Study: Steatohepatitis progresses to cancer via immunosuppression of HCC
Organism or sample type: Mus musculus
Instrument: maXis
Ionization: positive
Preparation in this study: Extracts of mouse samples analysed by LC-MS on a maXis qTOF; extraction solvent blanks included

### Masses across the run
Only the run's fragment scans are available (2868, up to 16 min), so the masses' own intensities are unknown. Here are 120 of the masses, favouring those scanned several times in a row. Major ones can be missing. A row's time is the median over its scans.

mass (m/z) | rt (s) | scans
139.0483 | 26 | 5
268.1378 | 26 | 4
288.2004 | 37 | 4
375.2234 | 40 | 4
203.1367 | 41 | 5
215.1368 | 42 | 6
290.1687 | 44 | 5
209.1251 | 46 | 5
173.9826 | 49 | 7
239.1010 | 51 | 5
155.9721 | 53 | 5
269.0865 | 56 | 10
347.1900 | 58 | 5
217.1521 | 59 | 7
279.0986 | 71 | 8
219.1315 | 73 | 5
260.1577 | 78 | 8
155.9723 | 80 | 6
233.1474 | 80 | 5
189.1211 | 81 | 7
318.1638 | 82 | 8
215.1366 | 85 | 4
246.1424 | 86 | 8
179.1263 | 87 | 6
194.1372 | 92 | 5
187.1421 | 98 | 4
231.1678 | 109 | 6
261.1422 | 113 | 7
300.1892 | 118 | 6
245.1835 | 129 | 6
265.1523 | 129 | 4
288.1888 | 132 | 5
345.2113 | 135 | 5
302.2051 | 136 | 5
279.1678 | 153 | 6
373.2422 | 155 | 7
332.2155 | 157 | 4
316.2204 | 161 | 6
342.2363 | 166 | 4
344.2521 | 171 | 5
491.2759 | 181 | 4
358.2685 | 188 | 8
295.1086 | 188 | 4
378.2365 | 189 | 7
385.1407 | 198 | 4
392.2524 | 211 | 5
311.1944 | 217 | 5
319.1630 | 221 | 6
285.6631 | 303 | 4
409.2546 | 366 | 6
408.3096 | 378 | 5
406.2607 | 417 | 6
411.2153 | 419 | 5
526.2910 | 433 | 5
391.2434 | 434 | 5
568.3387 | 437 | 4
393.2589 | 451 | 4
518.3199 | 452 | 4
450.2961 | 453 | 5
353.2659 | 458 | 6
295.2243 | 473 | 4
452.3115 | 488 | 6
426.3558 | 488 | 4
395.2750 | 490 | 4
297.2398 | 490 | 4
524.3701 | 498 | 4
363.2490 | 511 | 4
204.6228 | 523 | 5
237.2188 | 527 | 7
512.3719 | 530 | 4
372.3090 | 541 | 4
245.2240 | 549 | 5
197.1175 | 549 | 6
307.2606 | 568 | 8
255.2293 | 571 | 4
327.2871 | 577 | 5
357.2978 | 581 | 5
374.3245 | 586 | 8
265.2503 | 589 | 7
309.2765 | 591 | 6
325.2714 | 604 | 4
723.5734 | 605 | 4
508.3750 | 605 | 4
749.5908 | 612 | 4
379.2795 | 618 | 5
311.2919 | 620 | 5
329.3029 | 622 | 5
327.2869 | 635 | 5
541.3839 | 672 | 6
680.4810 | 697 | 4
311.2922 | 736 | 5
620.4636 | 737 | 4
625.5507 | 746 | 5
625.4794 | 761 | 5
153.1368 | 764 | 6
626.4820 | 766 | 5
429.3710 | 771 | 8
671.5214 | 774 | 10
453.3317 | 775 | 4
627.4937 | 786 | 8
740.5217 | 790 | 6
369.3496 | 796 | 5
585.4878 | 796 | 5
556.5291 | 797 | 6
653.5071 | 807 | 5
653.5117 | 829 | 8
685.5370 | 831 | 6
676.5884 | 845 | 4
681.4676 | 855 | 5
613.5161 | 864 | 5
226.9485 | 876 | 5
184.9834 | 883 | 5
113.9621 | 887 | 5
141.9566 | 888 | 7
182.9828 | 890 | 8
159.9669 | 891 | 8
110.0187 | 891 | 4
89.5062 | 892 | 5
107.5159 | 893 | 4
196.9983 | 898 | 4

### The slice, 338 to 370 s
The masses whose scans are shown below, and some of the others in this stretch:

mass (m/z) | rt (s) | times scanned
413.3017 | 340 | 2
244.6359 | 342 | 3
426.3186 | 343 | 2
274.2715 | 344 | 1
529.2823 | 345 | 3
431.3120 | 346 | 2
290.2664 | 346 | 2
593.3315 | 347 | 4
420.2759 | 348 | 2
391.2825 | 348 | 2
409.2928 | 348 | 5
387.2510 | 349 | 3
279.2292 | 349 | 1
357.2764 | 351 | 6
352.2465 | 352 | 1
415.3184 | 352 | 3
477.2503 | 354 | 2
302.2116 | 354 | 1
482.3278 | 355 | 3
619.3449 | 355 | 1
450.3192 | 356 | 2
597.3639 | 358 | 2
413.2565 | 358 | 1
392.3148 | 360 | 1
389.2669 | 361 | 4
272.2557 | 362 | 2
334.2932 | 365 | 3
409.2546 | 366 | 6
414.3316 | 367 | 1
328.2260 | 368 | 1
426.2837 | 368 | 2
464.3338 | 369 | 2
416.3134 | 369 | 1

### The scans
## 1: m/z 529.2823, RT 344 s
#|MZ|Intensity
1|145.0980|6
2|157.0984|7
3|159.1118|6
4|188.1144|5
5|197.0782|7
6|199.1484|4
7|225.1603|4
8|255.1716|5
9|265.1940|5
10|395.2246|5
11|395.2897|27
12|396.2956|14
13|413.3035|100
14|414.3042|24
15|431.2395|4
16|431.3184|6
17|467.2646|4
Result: Tentative composition C27H45O8S+. Confidence 0.78.
Peak assignments:
157.0984 C12H13+
197.0782 C10H13O4+
199.1484 C12H23S+
225.1603 C17H21+
255.1716 C18H23O+
395.2246 C22H35O4S+ (loss of C5H10O4)
413.3035 C24H45O3S+ (loss of C3O5)

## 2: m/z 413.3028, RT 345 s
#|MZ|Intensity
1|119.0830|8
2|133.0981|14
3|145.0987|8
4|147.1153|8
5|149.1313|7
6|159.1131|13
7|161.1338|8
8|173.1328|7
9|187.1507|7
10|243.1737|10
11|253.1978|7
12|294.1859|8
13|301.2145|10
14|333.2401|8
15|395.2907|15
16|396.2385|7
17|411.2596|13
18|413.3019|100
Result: Tentative composition C27H41O3+.

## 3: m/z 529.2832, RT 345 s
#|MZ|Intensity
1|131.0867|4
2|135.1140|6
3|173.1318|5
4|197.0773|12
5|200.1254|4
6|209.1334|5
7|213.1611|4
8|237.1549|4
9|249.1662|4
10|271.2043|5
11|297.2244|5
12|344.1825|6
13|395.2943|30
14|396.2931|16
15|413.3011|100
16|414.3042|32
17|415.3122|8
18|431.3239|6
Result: Tentative composition C27H45O8S+. Confidence 0.59.
Peak assignments:
131.0867 C7H15S+
135.1140 C10H15+
173.1318 C13H17+
197.0773 C10H13O4+
209.1334 C13H21S+
213.1611 C16H21+
297.2244 C18H33OS+
413.3011 C24H45O3S+ (loss of C3O5)

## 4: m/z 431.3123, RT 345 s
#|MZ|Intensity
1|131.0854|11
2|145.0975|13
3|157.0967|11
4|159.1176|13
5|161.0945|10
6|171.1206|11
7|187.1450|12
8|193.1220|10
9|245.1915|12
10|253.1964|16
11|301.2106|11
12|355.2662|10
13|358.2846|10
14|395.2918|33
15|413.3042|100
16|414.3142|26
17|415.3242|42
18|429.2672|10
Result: Tentative composition C27H43O4+. Confidence 0.83.
Peak assignments:
131.0854 C10H11+
161.0945 C11H13O+
187.1450 C14H19+
193.1220 C12H17O2+
301.2106 C20H29O2+ (loss of C7H14O2)
395.2918 C27H39O2+ (loss of 2 H2O)
413.3042 C27H41O3+ (loss of H2O)

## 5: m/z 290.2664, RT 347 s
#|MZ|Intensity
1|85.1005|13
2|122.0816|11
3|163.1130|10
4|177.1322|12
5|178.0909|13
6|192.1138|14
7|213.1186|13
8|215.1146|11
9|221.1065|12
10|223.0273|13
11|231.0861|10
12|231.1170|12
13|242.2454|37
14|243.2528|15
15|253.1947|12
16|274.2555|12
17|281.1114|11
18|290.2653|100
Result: Tentative composition C16H36NO3+.

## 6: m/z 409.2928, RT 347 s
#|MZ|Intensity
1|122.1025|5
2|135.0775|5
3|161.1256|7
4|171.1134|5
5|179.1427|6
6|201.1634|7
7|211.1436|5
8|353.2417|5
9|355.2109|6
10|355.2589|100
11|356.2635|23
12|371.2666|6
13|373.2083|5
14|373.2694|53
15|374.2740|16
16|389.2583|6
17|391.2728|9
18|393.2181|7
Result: Ion C24H41O5+, likely [M+H]+ of C24H40O5; structure open. Confidence 0.77. Likely class: Steroids and steroid derivatives.
Peak assignments:
135.0775 C9H11O+
179.1427 C12H19O+
201.1634 C15H21+
355.2589 C24H35O2+ (loss of 3 H2O)
373.2694 C24H37O3+ (loss of 2 H2O)

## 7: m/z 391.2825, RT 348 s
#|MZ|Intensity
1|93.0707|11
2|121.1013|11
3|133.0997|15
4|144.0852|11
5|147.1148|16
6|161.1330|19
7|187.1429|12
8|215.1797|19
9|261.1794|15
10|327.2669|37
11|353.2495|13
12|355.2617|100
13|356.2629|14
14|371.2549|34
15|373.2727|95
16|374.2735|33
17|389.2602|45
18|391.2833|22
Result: Composition C24H39O4+; not identified further. This scan alone may not settle the call. Confidence 0.98.
Peak assignments:
121.1013 C9H13+
133.0997 C10H13+
147.1148 C11H15+
327.2669 C23H35O+ (loss of CH2O2 + H2O)
355.2617 C24H35O2+ (loss of 2 H2O)
373.2727 C24H37O3+ (loss of H2O)
391.2833 precursor

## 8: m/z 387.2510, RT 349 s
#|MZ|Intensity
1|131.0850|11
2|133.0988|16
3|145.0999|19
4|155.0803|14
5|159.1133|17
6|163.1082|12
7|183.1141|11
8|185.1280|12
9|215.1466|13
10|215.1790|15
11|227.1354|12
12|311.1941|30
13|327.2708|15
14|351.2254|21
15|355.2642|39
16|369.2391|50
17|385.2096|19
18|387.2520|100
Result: Tentative composition C24H35O4+.

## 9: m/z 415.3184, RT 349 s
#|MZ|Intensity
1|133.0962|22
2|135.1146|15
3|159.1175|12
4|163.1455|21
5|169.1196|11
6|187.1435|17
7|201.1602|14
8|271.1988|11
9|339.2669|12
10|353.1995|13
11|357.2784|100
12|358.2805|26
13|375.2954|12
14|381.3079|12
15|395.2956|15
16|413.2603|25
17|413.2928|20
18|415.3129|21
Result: Tentative composition C27H43O3+.

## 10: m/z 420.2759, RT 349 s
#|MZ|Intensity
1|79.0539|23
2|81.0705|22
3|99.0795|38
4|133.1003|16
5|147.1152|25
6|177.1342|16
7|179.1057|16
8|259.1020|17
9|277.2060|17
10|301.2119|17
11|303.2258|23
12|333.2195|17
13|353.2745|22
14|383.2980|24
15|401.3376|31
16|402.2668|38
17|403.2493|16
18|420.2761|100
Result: Ion C21H42NO5S+, likely [M+H]+ of C21H41NO5S; structure open. This scan alone may not settle the call. Confidence 0.92.
Peak assignments:
79.0539 C6H7+
81.0705 C6H9+
99.0795 C6H11O+
133.1003 C10H13+
147.1152 C11H15+
179.1057 C11H15O2+
301.2119 C20H29O2+
303.2258 C20H31O2+
402.2668 C21H40NO4S+ (loss of H2O)
403.2493 C21H39O5S+ (loss of NH3)
420.2761 precursor

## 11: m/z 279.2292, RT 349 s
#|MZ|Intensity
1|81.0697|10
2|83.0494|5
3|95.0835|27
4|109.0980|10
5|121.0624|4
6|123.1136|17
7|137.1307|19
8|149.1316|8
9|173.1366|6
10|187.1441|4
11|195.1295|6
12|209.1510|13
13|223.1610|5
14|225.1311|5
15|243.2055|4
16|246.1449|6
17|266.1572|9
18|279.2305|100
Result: Composition C18H31O2+; not identified further.

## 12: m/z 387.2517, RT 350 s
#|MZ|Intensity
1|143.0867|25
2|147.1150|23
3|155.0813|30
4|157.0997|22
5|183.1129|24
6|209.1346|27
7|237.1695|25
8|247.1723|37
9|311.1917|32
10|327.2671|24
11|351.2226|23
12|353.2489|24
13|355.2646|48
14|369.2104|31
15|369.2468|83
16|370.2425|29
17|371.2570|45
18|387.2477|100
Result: Composition C24H35O4+; not identified further. This scan alone may not settle the call.

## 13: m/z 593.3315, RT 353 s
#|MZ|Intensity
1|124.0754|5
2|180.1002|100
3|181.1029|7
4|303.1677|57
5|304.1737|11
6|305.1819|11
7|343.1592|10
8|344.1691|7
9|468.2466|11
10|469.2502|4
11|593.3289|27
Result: [M+H]+ of C33H44N4O6; best candidate, uncertain: Urobilinogen, CCC1=C(C)C(Cc2[nH]c(Cc3[nH]c(CC4NC(=O)C(C)=C4CC)c(C)c3CCC(=O)O)c(CCC(=O)O)c2C)NC1=O. Confidence 0.64.
Ranked candidates for C33H44N4O6 [M+H]+:
0.64 Urobilinogen, CCC1=C(C)C(Cc2[nH]c(Cc3[nH]c(CC4NC(=O)C(C)=C4CC)c(C)c3CCC(=O)O)c(CCC(=O)O)c2C)NC1=O
0.06 CCC1=C(C)C(Cc2[nH]c(Cc3[nH]c(CC4NC(=O)C(CC)=C4C)c(C)c3CCC(=O)O)c(CCC(=O)O)c2C)NC1=O
0.30 something else
Peak assignments:
124.0754 C7H10NO+
180.1002 C10H14NO2+
303.1677 C17H23N2O3+

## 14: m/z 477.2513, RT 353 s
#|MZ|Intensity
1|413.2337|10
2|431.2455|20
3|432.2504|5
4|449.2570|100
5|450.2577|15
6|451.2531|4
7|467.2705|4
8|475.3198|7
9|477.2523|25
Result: Losses from the precursor: CO to 449.2570, CH2O2 to 431.2455, CH2O2 + H2O to 413.2337.

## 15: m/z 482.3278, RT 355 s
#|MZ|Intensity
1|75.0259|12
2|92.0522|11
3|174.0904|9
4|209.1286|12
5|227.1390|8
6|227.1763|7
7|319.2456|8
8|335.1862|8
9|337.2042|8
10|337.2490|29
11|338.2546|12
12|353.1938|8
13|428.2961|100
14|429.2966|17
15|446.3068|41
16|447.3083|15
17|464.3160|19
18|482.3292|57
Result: Tentatively CSCCNC(=O)CCC(C)C1CCC2C3C(O)CC4CC(O)CCC4(C)C3CC(O)C12C or a related isomer (C27H47NO4S, [M+H]+). Confidence 0.52.
Ranked candidates for C27H47NO4S [M+H]+:
0.41 CSCCNC(=O)CCC(C)C1CCC2C3C(O)CC4CC(O)CCC4(C)C3CC(O)C12C
0.12 CSCCNC(=O)CCC(C)C1CCC2C3C(O)C(O)C4CC(O)CCC4(C)C3CCC12C
0.47 something else
Peak assignments:
75.0259 C3H7S+
92.0522 C3H10NS+
174.0904 C11H12NO+
209.1286 C16H17+
227.1390 C16H19O+
227.1763 C17H23+
337.2490 C24H33O+
428.2961 C27H42NOS+ (loss of 3 H2O)
446.3068 C27H44NO2S+ (loss of 2 H2O)
464.3160 C27H46NO3S+ (loss of H2O)
482.3292 precursor

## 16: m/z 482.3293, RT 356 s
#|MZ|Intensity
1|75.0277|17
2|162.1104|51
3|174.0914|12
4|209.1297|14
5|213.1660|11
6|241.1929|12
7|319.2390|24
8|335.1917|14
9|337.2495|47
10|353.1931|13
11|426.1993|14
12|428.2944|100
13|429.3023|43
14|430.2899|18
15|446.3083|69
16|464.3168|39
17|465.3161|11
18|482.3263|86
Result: Tentatively CSCCNC(=O)CCC(C)C1CCC2C3C(O)CC4CC(O)CCC4(C)C3CC(O)C12C or a related isomer (C27H47NO4S, [M+H]+). This scan alone may not settle the call. Confidence 0.52.
Ranked candidates for C27H47NO4S [M+H]+:
0.37 CSCCNC(=O)CCC(C)C1CCC2C3C(O)CC4CC(O)CCC4(C)C3CC(O)C12C
0.11 CSCCNC(=O)CCC(C)C1CCC2C3C(O)C(O)C4CC(O)CCC4(C)C3CCC12C
0.52 something else
Peak assignments:
162.1104 C7H16NO3+
174.0914 C8H16NOS+
209.1297 C16H17+
213.1660 C13H25S+
241.1929 C18H25+
428.2944 C27H42NOS+ (loss of 3 H2O)
446.3083 C27H44NO2S+ (loss of 2 H2O)
464.3168 C27H46NO3S+ (loss of H2O)
482.3263 precursor

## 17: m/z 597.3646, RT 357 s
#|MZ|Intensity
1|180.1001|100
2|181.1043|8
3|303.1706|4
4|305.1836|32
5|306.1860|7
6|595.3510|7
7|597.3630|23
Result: [M+H]+ of C33H48N4O6, probably Stercobilinogen, CCC1C(=O)NC(Cc2[nH]c(Cc3[nH]c(CC4NC(=O)C(C)C4CC)c(C)c3CCC(=O)O)c(CCC(=O)O)c2C)C1C. Confidence 0.72.
Ranked candidates for C33H48N4O6 [M+H]+:
0.72 Stercobilinogen, CCC1C(=O)NC(Cc2[nH]c(Cc3[nH]c(CC4NC(=O)C(C)C4CC)c(C)c3CCC(=O)O)c(CCC(=O)O)c2C)C1C
0.28 something else
Peak assignments:
180.1001 C10H14NO2+
303.1706 C22H23O+
305.1836 C17H25N2O3+
597.3630 precursor

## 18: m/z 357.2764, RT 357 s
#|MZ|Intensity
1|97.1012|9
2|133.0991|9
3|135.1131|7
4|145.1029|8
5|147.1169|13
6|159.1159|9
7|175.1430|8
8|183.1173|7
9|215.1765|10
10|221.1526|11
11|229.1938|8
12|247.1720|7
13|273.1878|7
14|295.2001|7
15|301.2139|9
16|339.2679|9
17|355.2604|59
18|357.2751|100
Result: Tentative composition C24H37O2+.

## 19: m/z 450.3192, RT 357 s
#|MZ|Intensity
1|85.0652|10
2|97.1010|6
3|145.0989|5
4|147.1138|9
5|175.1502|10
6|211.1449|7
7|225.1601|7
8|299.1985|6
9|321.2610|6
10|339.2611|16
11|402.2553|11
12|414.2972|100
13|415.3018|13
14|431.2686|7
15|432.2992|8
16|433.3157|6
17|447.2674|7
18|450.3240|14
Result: [M+H]+ of C26H43NO5; best candidate, uncertain: glycodeoxycholic acid, CC(CCC(=O)NCC(=O)O)C1CCC2C3CCC4CC(O)CCC4(C)C3CC(O)C12C. Confidence 0.58.
Ranked candidates for C26H43NO5 [M+H]+:
0.58 glycodeoxycholic acid, CC(CCC(=O)NCC(=O)O)C1CCC2C3CCC4CC(O)CCC4(C)C3CC(O)C12C
0.04 Glycohyodeoxycholic acid, CC(CCC(=O)NCC(=O)O)C1CCC2C3CC(O)C4CC(O)CCC4(C)C3CCC12C
0.38 something else
Peak assignments:
85.0652 C5H9O+
97.1010 C7H13+
145.0989 C11H13+
147.1138 C11H15+
211.1449 C16H19+
225.1601 C17H21+
321.2610 C17H37O5+ (loss of C9H7N)
414.2972 C26H40NO3+ (loss of 2 H2O)

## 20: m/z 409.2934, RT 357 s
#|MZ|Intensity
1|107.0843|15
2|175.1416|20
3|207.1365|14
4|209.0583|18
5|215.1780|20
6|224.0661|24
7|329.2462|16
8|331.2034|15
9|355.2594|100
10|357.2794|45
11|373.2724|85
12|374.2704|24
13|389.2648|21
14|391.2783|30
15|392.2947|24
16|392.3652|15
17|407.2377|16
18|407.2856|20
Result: Composition C24H41O5+; not identified further.

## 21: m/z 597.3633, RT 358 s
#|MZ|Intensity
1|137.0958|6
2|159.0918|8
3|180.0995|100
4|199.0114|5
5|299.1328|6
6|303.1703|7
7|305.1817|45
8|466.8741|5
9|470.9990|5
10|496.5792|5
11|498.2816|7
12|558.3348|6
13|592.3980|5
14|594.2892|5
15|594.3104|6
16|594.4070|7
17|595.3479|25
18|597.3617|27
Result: [M+H]+ of C33H48N4O6; best candidate, uncertain: Stercobilinogen, CCC1C(=O)NC(Cc2[nH]c(Cc3[nH]c(CC4NC(=O)C(C)C4CC)c(C)c3CCC(=O)O)c(CCC(=O)O)c2C)C1C. Confidence 0.67. Likely class: Tetrapyrroles and derivatives. This scan alone may not settle the call.
Ranked candidates for C33H48N4O6 [M+H]+:
0.67 Stercobilinogen, CCC1C(=O)NC(Cc2[nH]c(Cc3[nH]c(CC4NC(=O)C(C)C4CC)c(C)c3CCC(=O)O)c(CCC(=O)O)c2C)C1C
0.33 something else
Peak assignments:
137.0958 C9H13O+
180.0995 C10H14NO2+
299.1328 C12H19N4O5+
498.2816 C29H40NO6+ (loss of C4H9N3)
597.3617 precursor

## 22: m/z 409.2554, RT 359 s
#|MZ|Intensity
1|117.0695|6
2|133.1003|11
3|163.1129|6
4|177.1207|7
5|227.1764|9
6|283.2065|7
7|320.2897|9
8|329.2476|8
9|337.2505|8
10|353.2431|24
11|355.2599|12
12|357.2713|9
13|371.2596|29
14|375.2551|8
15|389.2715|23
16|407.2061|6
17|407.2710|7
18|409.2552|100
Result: Tentative composition C23H37O6+. This ion alone may not settle the call.

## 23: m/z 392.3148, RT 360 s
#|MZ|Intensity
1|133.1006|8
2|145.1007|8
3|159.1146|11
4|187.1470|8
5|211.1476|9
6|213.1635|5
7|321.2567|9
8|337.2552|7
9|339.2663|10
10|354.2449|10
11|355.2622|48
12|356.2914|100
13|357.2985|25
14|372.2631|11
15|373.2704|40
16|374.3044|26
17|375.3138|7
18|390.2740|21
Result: Ion C24H42NO3+, likely [M+H]+ of C24H41NO3; structure open. Confidence 0.79.
Ranked candidates for C24H41NO3 [M+H]+:
0.20 CC(CCC(N)=O)C1CCC2C3CCC4CC(O)CCC4(C)C3CC(O)C12C
0.13 CC(CCC(N)=O)C1CCC2C3C(O)CC4CC(O)CCC4(C)C3CCC12C
0.67 something else
Peak assignments:
133.1006 C10H13+
145.1007 C11H13+
159.1146 C12H15+
187.1470 C14H19+
211.1476 C16H19+
213.1635 C16H21+
321.2567 C24H33+
339.2663 C24H35O+ (loss of 2 H2O + NH3)
356.2914 C24H38NO+ (loss of 2 H2O)
374.3044 C24H40NO2+ (loss of H2O)

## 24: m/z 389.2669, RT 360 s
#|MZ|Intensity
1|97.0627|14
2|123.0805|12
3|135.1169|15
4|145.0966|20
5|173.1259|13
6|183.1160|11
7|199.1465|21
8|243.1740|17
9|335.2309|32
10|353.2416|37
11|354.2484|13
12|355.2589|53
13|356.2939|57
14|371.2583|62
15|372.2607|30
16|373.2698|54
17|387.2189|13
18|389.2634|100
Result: Composition C24H37O4+; not identified further.

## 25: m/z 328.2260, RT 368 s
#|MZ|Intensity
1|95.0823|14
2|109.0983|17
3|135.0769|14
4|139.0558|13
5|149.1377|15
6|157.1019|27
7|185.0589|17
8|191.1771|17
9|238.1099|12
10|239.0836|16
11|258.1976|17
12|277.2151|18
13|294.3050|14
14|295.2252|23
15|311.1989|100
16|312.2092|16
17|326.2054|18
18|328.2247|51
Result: Tentative composition C21H30NO2+.

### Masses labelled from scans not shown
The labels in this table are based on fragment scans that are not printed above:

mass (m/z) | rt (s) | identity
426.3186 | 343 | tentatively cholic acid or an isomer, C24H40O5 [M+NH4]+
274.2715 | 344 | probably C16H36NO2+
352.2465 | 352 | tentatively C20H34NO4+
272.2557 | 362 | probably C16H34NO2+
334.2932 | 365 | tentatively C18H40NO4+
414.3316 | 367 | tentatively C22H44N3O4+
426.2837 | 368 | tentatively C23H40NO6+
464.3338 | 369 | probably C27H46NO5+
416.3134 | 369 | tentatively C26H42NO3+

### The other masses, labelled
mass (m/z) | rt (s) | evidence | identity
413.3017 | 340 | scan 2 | tentatively C27H41O3+
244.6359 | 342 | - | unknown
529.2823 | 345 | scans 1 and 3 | tentatively C27H45O8S+
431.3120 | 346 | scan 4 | tentatively C27H43O4+
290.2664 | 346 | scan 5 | tentatively C16H36NO3+
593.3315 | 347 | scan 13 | tentatively Urobilinogen, C33H44N4O6 [M+H]+
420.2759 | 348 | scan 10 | probably C21H41NO5S [M+H]+
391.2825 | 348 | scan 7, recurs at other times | probably C24H39O4+ (perhaps background, or a peak's tail)
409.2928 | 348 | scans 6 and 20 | probably C24H40O5 [M+H]+
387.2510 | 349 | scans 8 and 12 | tentatively C24H35O4+
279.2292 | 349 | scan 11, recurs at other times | probably C18H31O2+ (perhaps background, or a peak's tail)
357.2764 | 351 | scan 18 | tentatively C24H37O2+
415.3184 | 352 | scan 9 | tentatively C27H43O3+
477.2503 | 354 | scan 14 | unknown
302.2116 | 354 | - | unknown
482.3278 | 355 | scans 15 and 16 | tentatively CSCCNC(=O)CCC(C)C1CCC2C3C(O)CC4CC(O)CCC4(C)C3CC(O)C12C or an isomer, C27H47NO4S [M+H]+
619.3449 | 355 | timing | probably [M+Na]+ of the molecule that gives 597.3639 (likely Stercobilinogen)
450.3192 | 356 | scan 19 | tentatively glycodeoxycholic acid, C26H43NO5 [M+H]+
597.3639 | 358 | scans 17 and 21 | likely Stercobilinogen, C33H48N4O6 [M+H]+
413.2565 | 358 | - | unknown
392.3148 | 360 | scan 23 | probably C24H41NO3 [M+H]+
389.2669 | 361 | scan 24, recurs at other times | probably C24H37O4+ (perhaps background, or a peak's tail)
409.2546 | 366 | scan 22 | tentatively C23H37O6+
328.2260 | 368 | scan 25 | tentatively C21H30NO2+

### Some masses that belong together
- At 358 s, 2 masses probably come from one molecule, likely Stercobilinogen (C33H48N4O6): 597.3639 [M+H]+ and 619.3449 [M+Na]+.